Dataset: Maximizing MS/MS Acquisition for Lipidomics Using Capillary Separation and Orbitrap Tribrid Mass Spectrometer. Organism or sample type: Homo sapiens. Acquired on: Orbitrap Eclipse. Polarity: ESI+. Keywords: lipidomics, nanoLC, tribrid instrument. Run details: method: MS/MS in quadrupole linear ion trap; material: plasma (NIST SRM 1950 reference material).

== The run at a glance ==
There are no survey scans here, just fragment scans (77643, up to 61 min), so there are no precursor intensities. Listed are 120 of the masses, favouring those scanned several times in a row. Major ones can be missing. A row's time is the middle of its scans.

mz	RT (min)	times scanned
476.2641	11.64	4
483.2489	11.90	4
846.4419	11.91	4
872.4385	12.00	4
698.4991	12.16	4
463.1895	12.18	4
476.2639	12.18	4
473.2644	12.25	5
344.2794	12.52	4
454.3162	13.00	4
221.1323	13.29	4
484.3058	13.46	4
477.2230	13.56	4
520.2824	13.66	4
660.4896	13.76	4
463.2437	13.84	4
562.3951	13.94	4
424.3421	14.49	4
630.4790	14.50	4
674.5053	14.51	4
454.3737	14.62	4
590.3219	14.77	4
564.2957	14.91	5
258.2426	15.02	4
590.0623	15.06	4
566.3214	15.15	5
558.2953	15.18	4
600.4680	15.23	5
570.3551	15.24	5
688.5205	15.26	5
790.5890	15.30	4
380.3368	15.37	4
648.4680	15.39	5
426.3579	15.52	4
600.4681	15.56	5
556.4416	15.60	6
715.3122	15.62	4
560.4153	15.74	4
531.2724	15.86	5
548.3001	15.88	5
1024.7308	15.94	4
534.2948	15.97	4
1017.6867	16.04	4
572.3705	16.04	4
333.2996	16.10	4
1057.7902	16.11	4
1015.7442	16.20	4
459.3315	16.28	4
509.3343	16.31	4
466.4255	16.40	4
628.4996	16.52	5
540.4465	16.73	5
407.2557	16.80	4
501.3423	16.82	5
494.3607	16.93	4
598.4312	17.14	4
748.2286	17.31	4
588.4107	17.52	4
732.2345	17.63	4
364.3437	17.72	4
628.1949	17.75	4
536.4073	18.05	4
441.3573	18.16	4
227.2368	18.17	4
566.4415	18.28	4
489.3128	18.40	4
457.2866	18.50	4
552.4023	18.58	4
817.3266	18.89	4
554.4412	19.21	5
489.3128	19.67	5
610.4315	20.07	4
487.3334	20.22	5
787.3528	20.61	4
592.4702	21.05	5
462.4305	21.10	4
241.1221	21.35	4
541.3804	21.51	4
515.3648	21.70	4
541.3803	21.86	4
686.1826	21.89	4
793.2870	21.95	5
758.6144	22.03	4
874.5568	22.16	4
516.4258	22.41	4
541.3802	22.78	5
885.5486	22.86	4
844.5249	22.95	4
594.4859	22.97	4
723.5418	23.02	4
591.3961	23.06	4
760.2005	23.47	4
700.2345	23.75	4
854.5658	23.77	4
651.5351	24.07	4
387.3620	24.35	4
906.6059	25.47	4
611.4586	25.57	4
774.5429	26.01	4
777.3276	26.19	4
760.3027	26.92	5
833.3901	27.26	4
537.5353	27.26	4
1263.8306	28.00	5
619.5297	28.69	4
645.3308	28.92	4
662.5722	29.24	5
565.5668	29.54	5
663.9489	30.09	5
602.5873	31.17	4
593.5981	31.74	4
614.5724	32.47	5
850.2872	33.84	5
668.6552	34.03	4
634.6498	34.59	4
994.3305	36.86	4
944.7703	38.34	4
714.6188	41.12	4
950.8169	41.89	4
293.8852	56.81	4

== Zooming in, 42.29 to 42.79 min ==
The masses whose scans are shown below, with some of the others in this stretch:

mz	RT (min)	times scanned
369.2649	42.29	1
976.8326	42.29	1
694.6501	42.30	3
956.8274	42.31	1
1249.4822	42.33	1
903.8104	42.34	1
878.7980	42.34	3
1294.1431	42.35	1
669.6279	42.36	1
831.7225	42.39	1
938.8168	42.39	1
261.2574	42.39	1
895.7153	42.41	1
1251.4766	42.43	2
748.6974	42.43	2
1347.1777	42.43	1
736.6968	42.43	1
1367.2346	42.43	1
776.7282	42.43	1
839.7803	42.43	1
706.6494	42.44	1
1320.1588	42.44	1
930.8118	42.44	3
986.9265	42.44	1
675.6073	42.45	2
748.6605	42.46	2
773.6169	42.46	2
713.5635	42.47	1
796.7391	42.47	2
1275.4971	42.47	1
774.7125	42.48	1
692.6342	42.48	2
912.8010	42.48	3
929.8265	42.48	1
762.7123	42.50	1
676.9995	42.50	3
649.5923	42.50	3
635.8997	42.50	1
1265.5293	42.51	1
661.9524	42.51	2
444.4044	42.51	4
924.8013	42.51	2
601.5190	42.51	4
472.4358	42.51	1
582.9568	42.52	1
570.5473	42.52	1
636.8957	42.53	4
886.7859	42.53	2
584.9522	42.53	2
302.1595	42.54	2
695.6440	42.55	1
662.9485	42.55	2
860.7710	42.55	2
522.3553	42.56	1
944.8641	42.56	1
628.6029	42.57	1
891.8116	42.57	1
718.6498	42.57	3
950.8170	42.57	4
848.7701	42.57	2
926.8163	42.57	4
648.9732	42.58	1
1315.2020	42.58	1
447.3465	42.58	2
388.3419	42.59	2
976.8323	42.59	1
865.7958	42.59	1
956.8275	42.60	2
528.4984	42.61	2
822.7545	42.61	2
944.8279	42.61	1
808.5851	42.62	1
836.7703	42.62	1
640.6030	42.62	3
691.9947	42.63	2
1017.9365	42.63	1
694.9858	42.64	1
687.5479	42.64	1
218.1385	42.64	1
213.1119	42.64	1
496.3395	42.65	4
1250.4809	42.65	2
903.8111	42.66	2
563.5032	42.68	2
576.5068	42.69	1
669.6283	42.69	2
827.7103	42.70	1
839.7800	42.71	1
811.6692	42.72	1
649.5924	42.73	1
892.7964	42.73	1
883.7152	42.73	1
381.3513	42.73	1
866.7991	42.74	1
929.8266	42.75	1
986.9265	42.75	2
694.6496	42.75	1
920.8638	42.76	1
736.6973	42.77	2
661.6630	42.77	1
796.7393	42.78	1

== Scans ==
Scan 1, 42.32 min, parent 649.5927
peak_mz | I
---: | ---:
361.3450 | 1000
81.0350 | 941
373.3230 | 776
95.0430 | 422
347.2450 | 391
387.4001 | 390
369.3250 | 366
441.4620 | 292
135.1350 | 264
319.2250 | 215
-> Ion formula probably C45H77O2+. A better scan would help confirm this.

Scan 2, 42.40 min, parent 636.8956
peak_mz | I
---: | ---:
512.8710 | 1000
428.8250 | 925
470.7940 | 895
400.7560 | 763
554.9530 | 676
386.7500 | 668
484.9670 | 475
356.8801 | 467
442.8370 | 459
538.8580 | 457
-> Likely inorganic or metal-containing ion.

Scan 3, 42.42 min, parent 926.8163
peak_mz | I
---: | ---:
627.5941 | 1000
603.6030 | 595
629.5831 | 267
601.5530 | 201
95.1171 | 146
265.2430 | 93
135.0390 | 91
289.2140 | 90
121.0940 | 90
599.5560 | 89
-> Ion formula C59H108NO6+; adduct and structure open. Class: Glycerolipids.
Peak assignments:
601.5530: C40H73O3+
627.5941: C42H77NO2+•
629.5831: C42H77O3+

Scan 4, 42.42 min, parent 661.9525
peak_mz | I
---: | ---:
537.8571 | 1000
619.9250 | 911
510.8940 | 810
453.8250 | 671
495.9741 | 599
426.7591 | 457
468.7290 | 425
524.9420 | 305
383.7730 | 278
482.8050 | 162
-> Likely inorganic or metal-containing ion.

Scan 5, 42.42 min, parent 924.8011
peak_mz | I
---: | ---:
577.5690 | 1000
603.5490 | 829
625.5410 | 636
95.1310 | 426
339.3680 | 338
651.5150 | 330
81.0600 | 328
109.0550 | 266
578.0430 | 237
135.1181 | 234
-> Ion formula C59H106NO6+; adduct and structure open. Much of the strong signal is not assigned to this ion.

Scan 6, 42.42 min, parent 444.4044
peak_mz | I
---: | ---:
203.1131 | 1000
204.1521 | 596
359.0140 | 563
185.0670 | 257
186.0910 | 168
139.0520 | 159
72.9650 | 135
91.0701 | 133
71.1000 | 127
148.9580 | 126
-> Ion formula probably C26H54NO4+. A better scan would help confirm this. Much of the strong signal is not assigned to this ion.

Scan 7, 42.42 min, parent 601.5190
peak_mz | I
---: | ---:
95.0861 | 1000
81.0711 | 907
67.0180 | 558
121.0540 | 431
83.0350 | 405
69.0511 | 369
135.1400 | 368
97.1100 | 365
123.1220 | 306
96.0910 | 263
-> Ion formula probably C39H69O4+. Much of the strong signal is not assigned to this ion.

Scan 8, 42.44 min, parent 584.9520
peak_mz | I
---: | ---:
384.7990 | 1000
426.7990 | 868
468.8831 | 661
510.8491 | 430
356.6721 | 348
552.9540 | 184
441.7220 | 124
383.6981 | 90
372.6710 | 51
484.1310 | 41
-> Likely inorganic or metal-containing ion.

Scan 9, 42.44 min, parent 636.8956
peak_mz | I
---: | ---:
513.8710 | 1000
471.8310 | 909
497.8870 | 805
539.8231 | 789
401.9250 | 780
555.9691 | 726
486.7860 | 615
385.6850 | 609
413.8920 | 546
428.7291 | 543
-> Likely inorganic or metal-containing ion.

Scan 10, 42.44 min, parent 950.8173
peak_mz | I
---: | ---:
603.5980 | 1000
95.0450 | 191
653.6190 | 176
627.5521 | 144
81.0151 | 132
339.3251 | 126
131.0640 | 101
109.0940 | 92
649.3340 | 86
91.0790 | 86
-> Ion formula probably C61H108NO6+.

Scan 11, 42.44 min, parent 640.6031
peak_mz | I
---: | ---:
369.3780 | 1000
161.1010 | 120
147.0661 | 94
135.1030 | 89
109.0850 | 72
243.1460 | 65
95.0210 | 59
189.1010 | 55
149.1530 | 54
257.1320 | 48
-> Ion formula probably C43H78NO2+. A better scan would help confirm this. Much of the strong signal is not assigned to this ion.

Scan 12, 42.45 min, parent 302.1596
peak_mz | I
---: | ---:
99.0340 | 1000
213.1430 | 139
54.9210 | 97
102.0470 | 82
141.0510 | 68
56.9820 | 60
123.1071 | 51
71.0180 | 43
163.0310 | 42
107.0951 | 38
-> Ion formula C14H24NO6+; adduct and structure open. A better scan would help confirm this. Much of the strong signal is not assigned to this ion.

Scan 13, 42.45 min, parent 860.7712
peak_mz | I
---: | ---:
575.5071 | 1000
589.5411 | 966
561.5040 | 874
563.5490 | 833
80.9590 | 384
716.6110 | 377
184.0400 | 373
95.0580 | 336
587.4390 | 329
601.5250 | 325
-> Ion formula probably C54H102NO6+.

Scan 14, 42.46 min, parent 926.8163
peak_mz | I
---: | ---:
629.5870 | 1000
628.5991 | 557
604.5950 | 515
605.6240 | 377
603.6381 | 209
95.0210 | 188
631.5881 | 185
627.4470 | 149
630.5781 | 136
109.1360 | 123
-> Ion formula C59H108NO6+; adduct and structure open. Class: Glycerolipids.
Peak assignments:
628.5991: C42H78NO2+
629.5870: C42H77O3+
631.5881: C41H77NO3+•

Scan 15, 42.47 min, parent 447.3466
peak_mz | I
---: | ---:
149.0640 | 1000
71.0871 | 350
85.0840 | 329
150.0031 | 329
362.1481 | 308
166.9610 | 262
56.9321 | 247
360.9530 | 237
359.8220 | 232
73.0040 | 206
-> Ion formula probably C28H47O4+. Much of the strong signal is not assigned to this ion.

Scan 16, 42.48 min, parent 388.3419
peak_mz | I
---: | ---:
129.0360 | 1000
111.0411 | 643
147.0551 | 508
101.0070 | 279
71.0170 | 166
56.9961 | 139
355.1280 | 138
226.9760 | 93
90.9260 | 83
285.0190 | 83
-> Ion formula probably C22H46NO4+. Much of the strong signal is not assigned to this ion.

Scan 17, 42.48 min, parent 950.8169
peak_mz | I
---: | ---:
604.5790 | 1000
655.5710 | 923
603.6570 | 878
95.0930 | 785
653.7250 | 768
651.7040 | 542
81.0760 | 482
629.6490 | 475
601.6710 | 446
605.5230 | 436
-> Ion formula C61H108NO6+; adduct and structure open.

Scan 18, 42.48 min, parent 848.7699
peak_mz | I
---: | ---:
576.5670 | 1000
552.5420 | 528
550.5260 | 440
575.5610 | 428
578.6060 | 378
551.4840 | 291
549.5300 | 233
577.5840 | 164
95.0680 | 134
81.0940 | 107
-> Ion formula probably C53H102NO6+.

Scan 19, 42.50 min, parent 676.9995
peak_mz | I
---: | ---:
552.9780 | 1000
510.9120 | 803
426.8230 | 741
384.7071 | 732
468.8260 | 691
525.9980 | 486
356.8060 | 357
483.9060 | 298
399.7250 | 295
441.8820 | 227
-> Likely inorganic or metal-containing ion.

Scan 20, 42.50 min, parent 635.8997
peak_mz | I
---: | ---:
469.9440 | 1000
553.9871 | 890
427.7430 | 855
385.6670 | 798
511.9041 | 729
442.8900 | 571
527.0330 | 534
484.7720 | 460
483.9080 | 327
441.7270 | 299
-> Likely inorganic or metal-containing ion.

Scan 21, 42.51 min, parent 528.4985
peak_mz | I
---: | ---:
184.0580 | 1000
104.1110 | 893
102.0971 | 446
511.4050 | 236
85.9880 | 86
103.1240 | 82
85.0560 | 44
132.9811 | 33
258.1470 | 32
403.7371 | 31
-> Ion formula probably C32H66NO4+. Much of the strong signal is not assigned to this ion.

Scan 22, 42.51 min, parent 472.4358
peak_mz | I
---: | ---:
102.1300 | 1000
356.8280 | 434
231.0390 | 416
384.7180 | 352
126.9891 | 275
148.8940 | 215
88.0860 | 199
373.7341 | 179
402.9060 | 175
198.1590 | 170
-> Ion formula probably C28H58NO4+. Much of the strong signal is not assigned to this ion.

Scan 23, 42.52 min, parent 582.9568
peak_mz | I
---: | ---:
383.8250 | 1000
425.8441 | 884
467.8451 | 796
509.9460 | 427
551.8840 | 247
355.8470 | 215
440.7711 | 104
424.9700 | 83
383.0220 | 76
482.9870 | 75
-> Likely inorganic or metal-containing ion.

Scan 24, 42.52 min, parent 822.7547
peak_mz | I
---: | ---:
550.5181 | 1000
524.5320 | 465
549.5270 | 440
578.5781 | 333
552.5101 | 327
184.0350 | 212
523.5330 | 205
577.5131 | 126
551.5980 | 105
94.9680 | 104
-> Ion formula probably C51H100NO6+.

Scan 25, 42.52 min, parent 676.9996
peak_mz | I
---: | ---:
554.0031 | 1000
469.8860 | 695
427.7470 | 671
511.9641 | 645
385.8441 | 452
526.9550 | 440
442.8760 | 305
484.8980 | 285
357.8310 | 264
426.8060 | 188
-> Likely inorganic or metal-containing ion.

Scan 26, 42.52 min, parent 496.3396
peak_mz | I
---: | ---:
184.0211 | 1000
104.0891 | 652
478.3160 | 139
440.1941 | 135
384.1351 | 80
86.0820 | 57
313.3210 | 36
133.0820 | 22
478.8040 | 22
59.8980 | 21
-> Ion formula probably C24H51NO7P+. A better scan would help confirm this. Much of the strong signal is not assigned to this ion.

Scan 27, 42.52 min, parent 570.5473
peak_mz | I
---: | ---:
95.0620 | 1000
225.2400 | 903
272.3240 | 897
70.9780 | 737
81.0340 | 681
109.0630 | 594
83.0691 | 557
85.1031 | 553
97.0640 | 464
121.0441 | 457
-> No confident formula. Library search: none.

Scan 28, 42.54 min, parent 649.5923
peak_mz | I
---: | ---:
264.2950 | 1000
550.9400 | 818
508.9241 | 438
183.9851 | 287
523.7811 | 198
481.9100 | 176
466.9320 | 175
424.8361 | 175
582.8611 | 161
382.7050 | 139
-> Ion formula probably C45H77O2+. This ion alone may not settle the call. Much of the strong signal is not assigned to this ion.

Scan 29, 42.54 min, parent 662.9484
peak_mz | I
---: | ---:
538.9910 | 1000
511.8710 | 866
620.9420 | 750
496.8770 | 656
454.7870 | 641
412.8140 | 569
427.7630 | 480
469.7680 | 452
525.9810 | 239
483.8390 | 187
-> Likely inorganic or metal-containing ion.

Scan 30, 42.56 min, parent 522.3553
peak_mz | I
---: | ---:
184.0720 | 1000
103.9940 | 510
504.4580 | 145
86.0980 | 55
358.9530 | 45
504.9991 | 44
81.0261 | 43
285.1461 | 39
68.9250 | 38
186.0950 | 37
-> Ion formula C26H53NO7P+; adduct and structure open. Class: Glycerophospholipids.
Peak assignments:
184.0720: C5H15NO4P+

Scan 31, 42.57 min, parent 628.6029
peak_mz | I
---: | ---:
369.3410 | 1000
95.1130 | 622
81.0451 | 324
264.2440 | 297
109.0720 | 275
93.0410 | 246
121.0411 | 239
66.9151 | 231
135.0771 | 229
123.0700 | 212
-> No confident formula. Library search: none.

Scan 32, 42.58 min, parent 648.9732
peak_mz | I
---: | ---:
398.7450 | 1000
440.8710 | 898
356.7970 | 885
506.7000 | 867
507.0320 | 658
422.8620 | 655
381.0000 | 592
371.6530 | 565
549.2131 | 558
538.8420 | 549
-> Likely inorganic or metal-containing ion.

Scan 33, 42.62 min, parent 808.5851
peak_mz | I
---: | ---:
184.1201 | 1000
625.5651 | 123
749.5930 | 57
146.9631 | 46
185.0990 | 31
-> Ion formula probably C46H83NO8P+. Much of the strong signal is not assigned to this ion.

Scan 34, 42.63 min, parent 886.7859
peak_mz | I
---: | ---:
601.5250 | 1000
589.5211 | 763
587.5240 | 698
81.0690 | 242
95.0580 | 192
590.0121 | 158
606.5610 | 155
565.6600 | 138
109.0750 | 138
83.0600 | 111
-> Ion formula C56H104NO6+; adduct and structure open. Class: Glycerolipids.
Peak assignments:
81.0690: C6H9+
587.5240: C35H71O6+

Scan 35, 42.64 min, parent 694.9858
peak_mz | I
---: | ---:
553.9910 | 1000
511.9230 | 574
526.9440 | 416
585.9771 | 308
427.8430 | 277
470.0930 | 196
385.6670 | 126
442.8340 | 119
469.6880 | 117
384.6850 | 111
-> Likely inorganic or metal-containing ion.

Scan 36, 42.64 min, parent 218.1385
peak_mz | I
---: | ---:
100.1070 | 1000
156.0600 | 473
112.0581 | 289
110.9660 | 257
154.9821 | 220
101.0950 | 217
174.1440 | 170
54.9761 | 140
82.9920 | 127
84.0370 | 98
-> Ion formula probably C10H20NO4+. Much of the strong signal is not assigned to this ion.

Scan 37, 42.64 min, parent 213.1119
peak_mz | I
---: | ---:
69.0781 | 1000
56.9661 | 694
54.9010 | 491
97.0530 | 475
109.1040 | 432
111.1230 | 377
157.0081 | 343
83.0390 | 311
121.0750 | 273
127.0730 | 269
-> No confident formula. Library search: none.

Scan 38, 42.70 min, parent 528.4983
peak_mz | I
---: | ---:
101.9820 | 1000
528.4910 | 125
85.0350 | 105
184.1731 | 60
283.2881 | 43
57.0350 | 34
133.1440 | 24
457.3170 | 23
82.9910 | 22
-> Ranked ion formulas (unconfirmed): C32H66NO4+, score 0.29. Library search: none.

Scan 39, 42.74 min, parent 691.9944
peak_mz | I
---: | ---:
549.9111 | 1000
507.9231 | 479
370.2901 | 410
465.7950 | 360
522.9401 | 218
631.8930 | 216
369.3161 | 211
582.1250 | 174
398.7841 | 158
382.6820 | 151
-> Likely inorganic or metal-containing ion.

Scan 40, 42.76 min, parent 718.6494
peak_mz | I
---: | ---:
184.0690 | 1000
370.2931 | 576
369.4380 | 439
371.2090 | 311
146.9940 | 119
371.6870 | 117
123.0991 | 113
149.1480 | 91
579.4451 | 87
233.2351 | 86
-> Ion formula C49H84NO2+; adduct and structure open. A better scan would help confirm this. Much of the strong signal is not assigned to this ion.

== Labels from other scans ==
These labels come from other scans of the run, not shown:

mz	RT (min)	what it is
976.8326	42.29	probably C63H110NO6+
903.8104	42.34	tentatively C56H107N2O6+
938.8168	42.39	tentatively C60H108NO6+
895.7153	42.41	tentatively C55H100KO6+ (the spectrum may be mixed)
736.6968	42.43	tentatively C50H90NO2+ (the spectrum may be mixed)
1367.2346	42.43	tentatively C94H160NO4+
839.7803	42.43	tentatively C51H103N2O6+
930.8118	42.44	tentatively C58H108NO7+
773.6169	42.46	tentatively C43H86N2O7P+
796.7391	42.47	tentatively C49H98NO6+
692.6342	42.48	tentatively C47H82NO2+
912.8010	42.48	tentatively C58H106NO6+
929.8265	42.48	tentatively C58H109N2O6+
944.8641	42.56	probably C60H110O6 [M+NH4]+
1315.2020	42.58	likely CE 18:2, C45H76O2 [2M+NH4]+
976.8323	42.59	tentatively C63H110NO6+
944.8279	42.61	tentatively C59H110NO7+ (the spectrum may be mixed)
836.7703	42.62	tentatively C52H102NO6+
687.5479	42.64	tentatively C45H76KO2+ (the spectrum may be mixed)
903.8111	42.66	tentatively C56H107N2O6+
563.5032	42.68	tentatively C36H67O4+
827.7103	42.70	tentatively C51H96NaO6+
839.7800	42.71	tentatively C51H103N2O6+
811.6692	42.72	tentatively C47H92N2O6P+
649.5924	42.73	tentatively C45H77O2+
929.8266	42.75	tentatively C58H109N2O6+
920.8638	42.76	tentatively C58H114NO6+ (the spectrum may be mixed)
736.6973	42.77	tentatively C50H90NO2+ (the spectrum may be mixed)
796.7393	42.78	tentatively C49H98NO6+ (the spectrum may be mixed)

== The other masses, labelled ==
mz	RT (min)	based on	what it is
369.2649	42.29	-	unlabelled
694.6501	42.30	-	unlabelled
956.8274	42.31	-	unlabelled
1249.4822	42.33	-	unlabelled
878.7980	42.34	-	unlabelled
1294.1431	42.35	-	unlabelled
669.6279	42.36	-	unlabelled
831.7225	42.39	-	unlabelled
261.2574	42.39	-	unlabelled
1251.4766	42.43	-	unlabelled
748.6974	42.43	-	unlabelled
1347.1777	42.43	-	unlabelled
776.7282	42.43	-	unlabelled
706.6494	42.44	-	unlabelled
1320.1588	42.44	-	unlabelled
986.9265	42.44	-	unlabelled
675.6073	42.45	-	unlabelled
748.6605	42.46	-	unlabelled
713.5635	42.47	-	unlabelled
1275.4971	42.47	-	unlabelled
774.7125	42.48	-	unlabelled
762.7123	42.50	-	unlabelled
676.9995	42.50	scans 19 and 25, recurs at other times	probably an inorganic or metal-containing ion (perhaps background, or a peak's tail)
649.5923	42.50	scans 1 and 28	tentatively C45H77O2+
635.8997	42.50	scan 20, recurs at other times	probably an inorganic or metal-containing ion (perhaps background, or a peak's tail)
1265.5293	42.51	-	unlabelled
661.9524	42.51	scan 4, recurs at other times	probably an inorganic or metal-containing ion (perhaps background, or a peak's tail)
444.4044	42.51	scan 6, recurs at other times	tentatively C26H54NO4+ (the spectrum may be mixed) (perhaps background, or a peak's tail)
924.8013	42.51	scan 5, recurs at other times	probably C59H106NO6+ (the spectrum may be mixed) (perhaps background, or a peak's tail)
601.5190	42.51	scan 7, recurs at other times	tentatively C39H69O4+ (the spectrum may be mixed) (perhaps background, or a peak's tail)
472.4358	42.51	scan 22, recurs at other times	tentatively C28H58NO4+ (the spectrum may be mixed) (perhaps background, or a peak's tail)
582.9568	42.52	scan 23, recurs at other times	probably an inorganic or metal-containing ion (perhaps background, or a peak's tail)
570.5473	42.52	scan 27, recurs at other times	unlabelled (perhaps background, or a peak's tail)
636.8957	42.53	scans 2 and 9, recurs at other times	probably an inorganic or metal-containing ion (perhaps background, or a peak's tail)
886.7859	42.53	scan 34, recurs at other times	C56H104NO6+ (perhaps background, or a peak's tail)
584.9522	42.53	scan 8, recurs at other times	probably an inorganic or metal-containing ion (perhaps background, or a peak's tail)
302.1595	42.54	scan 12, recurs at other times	probably C14H24NO6+ (the spectrum may be mixed) (perhaps background, or a peak's tail)
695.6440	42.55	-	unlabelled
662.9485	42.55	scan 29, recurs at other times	probably an inorganic or metal-containing ion (perhaps background, or a peak's tail)
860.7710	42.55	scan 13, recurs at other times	tentatively C54H102NO6+ (perhaps background, or a peak's tail)
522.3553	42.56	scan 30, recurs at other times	C26H53NO7P+ (perhaps background, or a peak's tail)
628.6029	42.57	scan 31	unlabelled
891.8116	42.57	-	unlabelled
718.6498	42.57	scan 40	probably C49H84NO2+ (the spectrum may be mixed)
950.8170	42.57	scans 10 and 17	tentatively C61H108NO6+
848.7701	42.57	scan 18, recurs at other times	tentatively C53H102NO6+ (perhaps background, or a peak's tail)
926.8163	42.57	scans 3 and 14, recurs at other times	C59H108NO6+ (perhaps background, or a peak's tail)
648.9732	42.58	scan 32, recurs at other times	probably an inorganic or metal-containing ion (perhaps background, or a peak's tail)
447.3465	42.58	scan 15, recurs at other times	tentatively C28H47O4+ (the spectrum may be mixed) (perhaps background, or a peak's tail)
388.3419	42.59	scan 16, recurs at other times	tentatively C22H46NO4+ (the spectrum may be mixed) (perhaps background, or a peak's tail)
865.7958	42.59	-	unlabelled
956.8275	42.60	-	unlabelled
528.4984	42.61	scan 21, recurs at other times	tentatively C32H66NO4+ (the spectrum may be mixed) (perhaps background, or a peak's tail)
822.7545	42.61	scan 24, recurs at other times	tentatively C51H100NO6+ (perhaps background, or a peak's tail)
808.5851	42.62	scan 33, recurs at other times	tentatively C46H83NO8P+ (the spectrum may be mixed) (perhaps background, or a peak's tail)
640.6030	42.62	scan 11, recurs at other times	tentatively C43H78NO2+ (the spectrum may be mixed) (perhaps background, or a peak's tail)
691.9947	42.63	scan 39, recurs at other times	probably an inorganic or metal-containing ion (perhaps background, or a peak's tail)
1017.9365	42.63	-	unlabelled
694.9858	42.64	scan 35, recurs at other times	probably an inorganic or metal-containing ion (perhaps background, or a peak's tail)
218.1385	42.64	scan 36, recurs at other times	tentatively C10H20NO4+ (the spectrum may be mixed) (perhaps background, or a peak's tail)
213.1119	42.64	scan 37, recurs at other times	unlabelled (perhaps background, or a peak's tail)
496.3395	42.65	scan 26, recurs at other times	tentatively C24H51NO7P+ (the spectrum may be mixed) (perhaps background, or a peak's tail)
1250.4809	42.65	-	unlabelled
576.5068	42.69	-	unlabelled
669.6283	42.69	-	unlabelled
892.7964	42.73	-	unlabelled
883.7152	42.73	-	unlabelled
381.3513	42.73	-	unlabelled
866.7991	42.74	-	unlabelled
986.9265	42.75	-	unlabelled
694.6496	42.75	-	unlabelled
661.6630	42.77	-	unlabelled